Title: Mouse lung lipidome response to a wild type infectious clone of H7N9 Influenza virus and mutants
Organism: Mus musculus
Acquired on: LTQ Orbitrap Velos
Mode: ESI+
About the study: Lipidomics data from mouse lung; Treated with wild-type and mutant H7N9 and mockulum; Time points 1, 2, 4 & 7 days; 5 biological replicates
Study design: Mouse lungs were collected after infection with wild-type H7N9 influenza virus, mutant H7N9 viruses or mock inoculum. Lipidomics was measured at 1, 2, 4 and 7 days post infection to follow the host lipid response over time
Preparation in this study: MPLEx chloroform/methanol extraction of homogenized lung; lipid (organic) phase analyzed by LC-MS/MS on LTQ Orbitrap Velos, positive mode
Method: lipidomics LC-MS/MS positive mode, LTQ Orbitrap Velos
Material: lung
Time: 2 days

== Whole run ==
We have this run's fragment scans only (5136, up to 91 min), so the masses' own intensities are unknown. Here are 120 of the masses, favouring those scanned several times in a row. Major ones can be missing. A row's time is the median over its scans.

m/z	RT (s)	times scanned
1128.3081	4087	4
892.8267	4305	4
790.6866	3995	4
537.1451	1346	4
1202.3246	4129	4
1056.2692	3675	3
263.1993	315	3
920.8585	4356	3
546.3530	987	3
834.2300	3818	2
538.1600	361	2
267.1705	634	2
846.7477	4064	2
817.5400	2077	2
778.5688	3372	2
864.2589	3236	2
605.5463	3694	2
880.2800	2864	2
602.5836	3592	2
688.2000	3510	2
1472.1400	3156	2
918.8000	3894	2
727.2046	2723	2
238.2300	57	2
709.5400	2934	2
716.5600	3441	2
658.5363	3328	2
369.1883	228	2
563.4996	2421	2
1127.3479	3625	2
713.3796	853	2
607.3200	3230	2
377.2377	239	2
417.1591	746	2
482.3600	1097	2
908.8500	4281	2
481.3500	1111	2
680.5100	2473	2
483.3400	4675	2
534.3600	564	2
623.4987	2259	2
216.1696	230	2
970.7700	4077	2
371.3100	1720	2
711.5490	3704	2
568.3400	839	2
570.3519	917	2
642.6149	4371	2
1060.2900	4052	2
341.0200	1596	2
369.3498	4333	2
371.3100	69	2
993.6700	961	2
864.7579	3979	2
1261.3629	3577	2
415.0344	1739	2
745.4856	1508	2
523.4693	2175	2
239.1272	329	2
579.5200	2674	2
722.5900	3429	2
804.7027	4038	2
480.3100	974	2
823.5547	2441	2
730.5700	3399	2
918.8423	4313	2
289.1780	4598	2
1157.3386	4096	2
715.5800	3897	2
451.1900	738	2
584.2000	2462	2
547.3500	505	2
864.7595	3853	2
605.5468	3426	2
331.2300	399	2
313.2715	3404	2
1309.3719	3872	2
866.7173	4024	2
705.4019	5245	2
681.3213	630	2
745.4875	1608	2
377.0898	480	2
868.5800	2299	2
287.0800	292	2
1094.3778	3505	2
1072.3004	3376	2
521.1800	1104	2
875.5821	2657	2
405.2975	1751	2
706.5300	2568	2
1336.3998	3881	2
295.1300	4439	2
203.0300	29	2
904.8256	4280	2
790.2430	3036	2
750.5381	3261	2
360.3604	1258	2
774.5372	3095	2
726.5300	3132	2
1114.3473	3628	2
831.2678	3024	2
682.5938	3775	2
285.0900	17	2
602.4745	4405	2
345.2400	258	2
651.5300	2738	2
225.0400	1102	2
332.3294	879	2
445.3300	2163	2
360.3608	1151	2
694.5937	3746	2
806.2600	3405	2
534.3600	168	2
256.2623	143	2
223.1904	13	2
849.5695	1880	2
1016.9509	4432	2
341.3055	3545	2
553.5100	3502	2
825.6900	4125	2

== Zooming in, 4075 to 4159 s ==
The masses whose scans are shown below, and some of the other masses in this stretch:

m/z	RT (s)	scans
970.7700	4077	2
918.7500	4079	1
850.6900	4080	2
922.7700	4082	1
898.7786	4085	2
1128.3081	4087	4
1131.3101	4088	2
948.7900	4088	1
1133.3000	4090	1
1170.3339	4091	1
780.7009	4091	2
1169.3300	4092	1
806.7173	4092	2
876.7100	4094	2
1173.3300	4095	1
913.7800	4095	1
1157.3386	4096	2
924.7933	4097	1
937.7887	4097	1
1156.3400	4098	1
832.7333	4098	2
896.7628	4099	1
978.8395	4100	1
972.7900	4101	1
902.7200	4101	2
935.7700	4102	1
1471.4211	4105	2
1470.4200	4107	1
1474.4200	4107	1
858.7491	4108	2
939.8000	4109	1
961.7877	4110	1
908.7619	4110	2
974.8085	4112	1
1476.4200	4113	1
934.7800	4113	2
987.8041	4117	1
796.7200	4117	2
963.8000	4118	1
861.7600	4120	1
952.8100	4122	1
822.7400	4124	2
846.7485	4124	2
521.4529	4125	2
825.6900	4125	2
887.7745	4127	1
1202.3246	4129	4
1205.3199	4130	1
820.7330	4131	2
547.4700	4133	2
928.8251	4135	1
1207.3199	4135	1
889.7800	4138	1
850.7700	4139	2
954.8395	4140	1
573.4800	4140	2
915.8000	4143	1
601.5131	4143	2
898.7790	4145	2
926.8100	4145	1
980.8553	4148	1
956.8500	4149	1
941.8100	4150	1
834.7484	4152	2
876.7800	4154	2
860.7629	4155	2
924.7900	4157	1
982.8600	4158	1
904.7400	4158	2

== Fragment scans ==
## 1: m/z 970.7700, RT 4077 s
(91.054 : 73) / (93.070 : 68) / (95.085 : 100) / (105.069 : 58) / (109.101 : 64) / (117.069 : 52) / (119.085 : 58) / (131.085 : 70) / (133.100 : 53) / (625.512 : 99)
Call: Best ion formula, uncertain: C63H102NO6+. What was isolated is the M+2 isotope of that ion.

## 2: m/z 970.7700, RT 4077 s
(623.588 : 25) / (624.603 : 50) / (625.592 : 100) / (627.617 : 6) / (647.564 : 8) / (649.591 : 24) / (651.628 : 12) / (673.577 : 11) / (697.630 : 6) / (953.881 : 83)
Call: Ion formula C63H102NO6+; adduct and structure open. What was isolated is the M+2 isotope of that ion.

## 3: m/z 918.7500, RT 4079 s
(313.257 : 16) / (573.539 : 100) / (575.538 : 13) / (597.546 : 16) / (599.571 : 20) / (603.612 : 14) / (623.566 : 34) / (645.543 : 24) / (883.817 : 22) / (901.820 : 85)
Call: Best ion formula, uncertain: C59H100NO6+.

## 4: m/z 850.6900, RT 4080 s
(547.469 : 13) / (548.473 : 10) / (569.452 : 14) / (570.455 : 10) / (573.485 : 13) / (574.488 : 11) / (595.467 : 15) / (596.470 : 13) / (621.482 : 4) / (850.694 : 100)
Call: Best ion formula, uncertain: C53H94NaO6+.

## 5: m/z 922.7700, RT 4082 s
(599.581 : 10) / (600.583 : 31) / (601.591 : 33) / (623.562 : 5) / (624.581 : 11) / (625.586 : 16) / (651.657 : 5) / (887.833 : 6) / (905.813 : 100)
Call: Best ion formula, uncertain: C59H102NO6+. What was isolated is the M+2 isotope of that ion.

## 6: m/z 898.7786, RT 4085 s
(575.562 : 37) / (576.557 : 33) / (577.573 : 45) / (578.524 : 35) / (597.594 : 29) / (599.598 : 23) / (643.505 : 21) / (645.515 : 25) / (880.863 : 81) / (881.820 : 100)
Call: Best ion formula, uncertain: C57H104NO6+.

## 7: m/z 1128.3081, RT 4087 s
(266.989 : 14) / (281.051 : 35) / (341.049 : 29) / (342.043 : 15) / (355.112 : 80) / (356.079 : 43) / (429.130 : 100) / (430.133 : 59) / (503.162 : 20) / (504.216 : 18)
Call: Likely siloxane background ion. A better scan would help confirm this.

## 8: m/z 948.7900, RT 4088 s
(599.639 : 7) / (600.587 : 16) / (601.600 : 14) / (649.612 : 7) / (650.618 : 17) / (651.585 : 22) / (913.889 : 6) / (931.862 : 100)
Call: Ion formula C59H107NNaO6+; adduct and structure open. This ion alone may not settle the call. Much of the strong signal is not assigned to this ion.

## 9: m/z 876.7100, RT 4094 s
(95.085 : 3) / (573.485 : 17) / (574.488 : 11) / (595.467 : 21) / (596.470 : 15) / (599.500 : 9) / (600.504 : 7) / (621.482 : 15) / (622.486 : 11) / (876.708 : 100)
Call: Best ion formula, uncertain: C55H96NaO6+.

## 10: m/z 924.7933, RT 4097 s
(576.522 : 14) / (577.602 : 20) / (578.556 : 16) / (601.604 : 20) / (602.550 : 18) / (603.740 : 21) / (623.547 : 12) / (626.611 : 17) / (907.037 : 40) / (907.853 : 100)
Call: Best ion formula, uncertain: C59H106NO6+.

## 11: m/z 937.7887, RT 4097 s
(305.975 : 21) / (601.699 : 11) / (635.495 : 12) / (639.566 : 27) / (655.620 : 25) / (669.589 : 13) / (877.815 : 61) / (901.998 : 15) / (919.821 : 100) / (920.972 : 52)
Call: Best ion formula, uncertain: C59H105N2O6+. This ion alone may not settle the call.

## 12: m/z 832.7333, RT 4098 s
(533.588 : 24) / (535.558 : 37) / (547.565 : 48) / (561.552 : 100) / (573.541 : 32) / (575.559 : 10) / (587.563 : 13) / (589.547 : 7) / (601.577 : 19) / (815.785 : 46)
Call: Best ion formula, uncertain: C52H98NO6+.

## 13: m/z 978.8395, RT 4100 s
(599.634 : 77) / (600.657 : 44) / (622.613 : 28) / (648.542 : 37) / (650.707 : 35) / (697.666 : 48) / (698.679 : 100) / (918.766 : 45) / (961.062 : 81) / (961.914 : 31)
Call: Best ion formula, uncertain: C63H112NO6+.

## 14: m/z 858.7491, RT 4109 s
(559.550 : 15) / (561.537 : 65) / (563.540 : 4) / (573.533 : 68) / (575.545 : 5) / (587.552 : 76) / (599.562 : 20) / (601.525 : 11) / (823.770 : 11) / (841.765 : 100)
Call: Best ion formula, uncertain: C54H100NO6+.

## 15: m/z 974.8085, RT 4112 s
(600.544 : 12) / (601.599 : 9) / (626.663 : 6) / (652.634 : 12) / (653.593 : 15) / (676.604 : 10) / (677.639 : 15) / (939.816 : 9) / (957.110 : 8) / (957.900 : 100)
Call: Best ion formula, uncertain: C63H108NO6+. Much of the strong signal is not assigned to this ion.

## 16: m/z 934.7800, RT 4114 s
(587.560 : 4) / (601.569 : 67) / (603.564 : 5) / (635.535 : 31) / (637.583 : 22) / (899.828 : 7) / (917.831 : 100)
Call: Best ion formula, uncertain: C60H104NO6+.

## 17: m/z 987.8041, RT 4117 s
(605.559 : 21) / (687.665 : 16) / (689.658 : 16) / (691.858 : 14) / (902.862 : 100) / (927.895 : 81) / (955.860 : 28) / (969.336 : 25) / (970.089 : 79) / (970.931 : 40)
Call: Best ion formula, uncertain: C63H107N2O6+. This ion alone may not settle the call.

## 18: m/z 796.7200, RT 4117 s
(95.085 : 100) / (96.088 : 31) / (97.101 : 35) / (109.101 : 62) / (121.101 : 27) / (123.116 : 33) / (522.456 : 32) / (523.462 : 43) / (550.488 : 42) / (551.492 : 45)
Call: By mass alone: 123.116 C9H15+, 121.101 C9H13+, 109.101 C8H13+, 97.101 C7H13+, 95.085 C7H11+. No confident formula. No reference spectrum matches.

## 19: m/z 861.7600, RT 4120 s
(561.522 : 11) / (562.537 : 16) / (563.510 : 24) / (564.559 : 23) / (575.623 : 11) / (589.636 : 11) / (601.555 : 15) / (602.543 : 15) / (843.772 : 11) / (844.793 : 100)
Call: Best ion formula, uncertain: C53H101N2O6+. This ion alone may not settle the call.

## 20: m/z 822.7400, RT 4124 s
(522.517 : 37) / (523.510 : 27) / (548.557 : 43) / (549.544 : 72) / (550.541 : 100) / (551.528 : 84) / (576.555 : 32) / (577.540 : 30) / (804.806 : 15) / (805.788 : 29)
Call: Ion formula C51H98NO6+; adduct and structure open. What was isolated is the M+2 isotope of that ion.

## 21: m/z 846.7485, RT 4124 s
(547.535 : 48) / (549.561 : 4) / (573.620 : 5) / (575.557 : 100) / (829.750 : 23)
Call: Ion formula C53H100NO6+; adduct and structure open. A better scan would help confirm this.

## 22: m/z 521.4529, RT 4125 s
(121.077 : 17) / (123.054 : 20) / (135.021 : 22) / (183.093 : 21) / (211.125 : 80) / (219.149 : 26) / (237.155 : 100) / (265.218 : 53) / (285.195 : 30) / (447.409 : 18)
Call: Ion formula C33H61O4+; adduct and structure open. A better scan would help confirm this. Much of the strong signal is not assigned to this ion.

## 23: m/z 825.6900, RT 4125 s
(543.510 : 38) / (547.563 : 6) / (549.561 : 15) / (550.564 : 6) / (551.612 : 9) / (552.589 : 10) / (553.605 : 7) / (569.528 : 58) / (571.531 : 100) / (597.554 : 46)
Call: Ion formula C51H94NaO6+; adduct and structure open. A better scan would help confirm this.

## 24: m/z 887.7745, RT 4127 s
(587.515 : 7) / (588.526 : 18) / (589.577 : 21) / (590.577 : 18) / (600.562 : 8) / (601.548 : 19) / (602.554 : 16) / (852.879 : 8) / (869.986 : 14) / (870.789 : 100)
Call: Best ion formula, uncertain: C55H103N2O6+. This ion alone may not settle the call. Much of the strong signal is not assigned to this ion.

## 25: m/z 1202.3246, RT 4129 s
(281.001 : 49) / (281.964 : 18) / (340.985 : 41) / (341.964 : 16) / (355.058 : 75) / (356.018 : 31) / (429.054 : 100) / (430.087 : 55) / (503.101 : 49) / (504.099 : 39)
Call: Likely siloxane background ion. A better scan would help confirm this.

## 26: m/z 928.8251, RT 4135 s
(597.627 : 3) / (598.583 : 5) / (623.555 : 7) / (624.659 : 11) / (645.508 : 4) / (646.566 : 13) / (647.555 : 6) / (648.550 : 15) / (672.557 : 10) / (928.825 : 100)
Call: Best ion formula, uncertain: C59H110NO6+.

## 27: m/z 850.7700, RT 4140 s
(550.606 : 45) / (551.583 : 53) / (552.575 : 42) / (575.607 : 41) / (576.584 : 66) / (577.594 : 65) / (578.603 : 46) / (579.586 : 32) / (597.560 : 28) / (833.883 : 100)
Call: Best ion formula, uncertain: C53H102NO6+. What was isolated is the M+2 isotope of that ion.

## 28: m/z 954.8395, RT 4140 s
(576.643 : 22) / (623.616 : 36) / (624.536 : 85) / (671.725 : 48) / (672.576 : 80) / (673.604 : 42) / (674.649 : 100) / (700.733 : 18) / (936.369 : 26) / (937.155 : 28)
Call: Best ion formula, uncertain: C61H112NO6+. A better scan would help confirm this.

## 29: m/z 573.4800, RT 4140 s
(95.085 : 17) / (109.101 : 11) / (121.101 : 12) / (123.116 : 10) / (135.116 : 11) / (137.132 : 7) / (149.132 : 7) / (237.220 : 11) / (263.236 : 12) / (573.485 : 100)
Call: By mass alone: 135.116 C10H15+, 123.116 C9H15+, 121.101 C9H13+, 109.101 C8H13+, 95.085 C7H11+. No confident formula. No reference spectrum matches.

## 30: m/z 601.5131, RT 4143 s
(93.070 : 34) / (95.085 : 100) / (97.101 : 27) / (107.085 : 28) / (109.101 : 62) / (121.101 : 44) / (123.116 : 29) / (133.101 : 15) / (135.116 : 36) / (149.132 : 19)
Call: C39H69O4+; most likely C39H70O5 as [M+H-H2O]+. No structure assigned.

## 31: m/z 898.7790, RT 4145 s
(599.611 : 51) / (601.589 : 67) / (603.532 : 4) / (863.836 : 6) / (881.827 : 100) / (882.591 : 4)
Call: Best ion formula, uncertain: C57H104NO6+. A better scan would help confirm this.

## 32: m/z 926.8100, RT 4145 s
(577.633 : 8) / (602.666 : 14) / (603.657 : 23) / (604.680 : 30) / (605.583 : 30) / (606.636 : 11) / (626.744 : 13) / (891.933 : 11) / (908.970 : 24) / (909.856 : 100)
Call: Best ion formula, uncertain: C59H108NO6+.

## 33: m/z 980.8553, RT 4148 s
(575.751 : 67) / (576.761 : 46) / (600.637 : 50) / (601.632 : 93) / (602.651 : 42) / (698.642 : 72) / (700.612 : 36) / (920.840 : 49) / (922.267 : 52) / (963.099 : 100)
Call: Best ion formula, uncertain: C63H114NO6+.

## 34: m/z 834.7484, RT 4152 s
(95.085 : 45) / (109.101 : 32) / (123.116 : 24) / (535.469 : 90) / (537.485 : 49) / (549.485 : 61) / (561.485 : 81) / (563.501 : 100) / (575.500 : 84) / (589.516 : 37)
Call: Level 3: TG 49:2 | C52H96O6 | [M+NH4]+.

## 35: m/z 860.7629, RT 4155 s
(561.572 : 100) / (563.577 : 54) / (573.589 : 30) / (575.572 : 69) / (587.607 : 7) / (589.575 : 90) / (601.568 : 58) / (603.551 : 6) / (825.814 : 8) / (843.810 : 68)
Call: Ion formula C54H102NO6+; adduct and structure open. A better scan would help confirm this.

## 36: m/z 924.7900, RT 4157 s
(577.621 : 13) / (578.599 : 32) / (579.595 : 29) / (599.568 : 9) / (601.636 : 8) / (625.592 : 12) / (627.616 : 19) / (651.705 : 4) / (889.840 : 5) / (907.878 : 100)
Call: Best ion formula, uncertain: C57H107NNaO6+. This ion alone may not settle the call.

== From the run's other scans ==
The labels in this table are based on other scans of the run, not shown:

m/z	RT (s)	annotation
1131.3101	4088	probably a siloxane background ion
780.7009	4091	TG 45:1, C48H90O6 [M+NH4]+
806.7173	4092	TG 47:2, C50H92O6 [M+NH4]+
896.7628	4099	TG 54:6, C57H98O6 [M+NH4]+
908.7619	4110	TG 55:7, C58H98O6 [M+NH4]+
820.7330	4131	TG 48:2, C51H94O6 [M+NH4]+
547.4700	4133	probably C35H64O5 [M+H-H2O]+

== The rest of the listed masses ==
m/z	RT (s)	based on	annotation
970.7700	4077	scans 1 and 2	perhaps an isotope peak of C63H102NO6+
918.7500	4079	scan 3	tentatively C59H100NO6+
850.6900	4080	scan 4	perhaps an isotope peak of C53H94NaO6+
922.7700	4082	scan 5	perhaps an isotope peak of C59H102NO6+
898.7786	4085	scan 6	tentatively C57H104NO6+
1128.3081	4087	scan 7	probably a siloxane background ion
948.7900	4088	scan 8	probably C59H107NNaO6+ (the spectrum may be mixed)
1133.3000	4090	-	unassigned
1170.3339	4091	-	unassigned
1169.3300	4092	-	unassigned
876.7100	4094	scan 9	perhaps an isotope peak of C55H96NaO6+
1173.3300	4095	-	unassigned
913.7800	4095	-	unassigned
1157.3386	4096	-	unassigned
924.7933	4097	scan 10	tentatively C59H106NO6+
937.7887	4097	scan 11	tentatively C59H105N2O6+
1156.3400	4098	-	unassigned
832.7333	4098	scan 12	tentatively C52H98NO6+
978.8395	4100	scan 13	tentatively C63H112NO6+
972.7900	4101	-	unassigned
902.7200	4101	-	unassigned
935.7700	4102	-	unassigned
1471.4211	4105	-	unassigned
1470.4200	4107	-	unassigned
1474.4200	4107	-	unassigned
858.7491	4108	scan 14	tentatively C54H100NO6+
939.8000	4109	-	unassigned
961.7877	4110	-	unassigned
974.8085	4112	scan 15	tentatively C63H108NO6+ (the spectrum may be mixed)
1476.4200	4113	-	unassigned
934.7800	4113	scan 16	tentatively C60H104NO6+
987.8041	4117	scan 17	tentatively C63H107N2O6+
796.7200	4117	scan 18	unassigned
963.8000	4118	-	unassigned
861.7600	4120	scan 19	tentatively C53H101N2O6+
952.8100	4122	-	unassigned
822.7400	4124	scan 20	perhaps an isotope peak of C51H98NO6+
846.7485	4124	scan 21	probably C53H100NO6+
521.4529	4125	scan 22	probably C33H61O4+ (the spectrum may be mixed)
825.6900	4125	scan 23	probably C51H94NaO6+
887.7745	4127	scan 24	tentatively C55H103N2O6+ (the spectrum may be mixed)
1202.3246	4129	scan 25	probably a siloxane background ion
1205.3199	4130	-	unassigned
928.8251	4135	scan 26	tentatively C59H110NO6+
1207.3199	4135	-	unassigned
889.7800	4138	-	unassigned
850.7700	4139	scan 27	perhaps an isotope peak of C53H102NO6+
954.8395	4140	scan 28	tentatively C61H112NO6+
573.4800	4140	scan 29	unassigned
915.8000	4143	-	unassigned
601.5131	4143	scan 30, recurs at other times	probably C39H70O5 [M+H-H2O]+ (perhaps background, or a peak's tail)
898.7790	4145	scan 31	tentatively C57H104NO6+
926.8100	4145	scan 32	tentatively C59H108NO6+
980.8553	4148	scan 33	tentatively C63H114NO6+
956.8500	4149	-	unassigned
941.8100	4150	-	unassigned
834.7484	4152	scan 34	TG 49:2, C52H96O6 [M+NH4]+
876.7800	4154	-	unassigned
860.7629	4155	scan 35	probably C54H102NO6+
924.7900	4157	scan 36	tentatively C57H107NNaO6+
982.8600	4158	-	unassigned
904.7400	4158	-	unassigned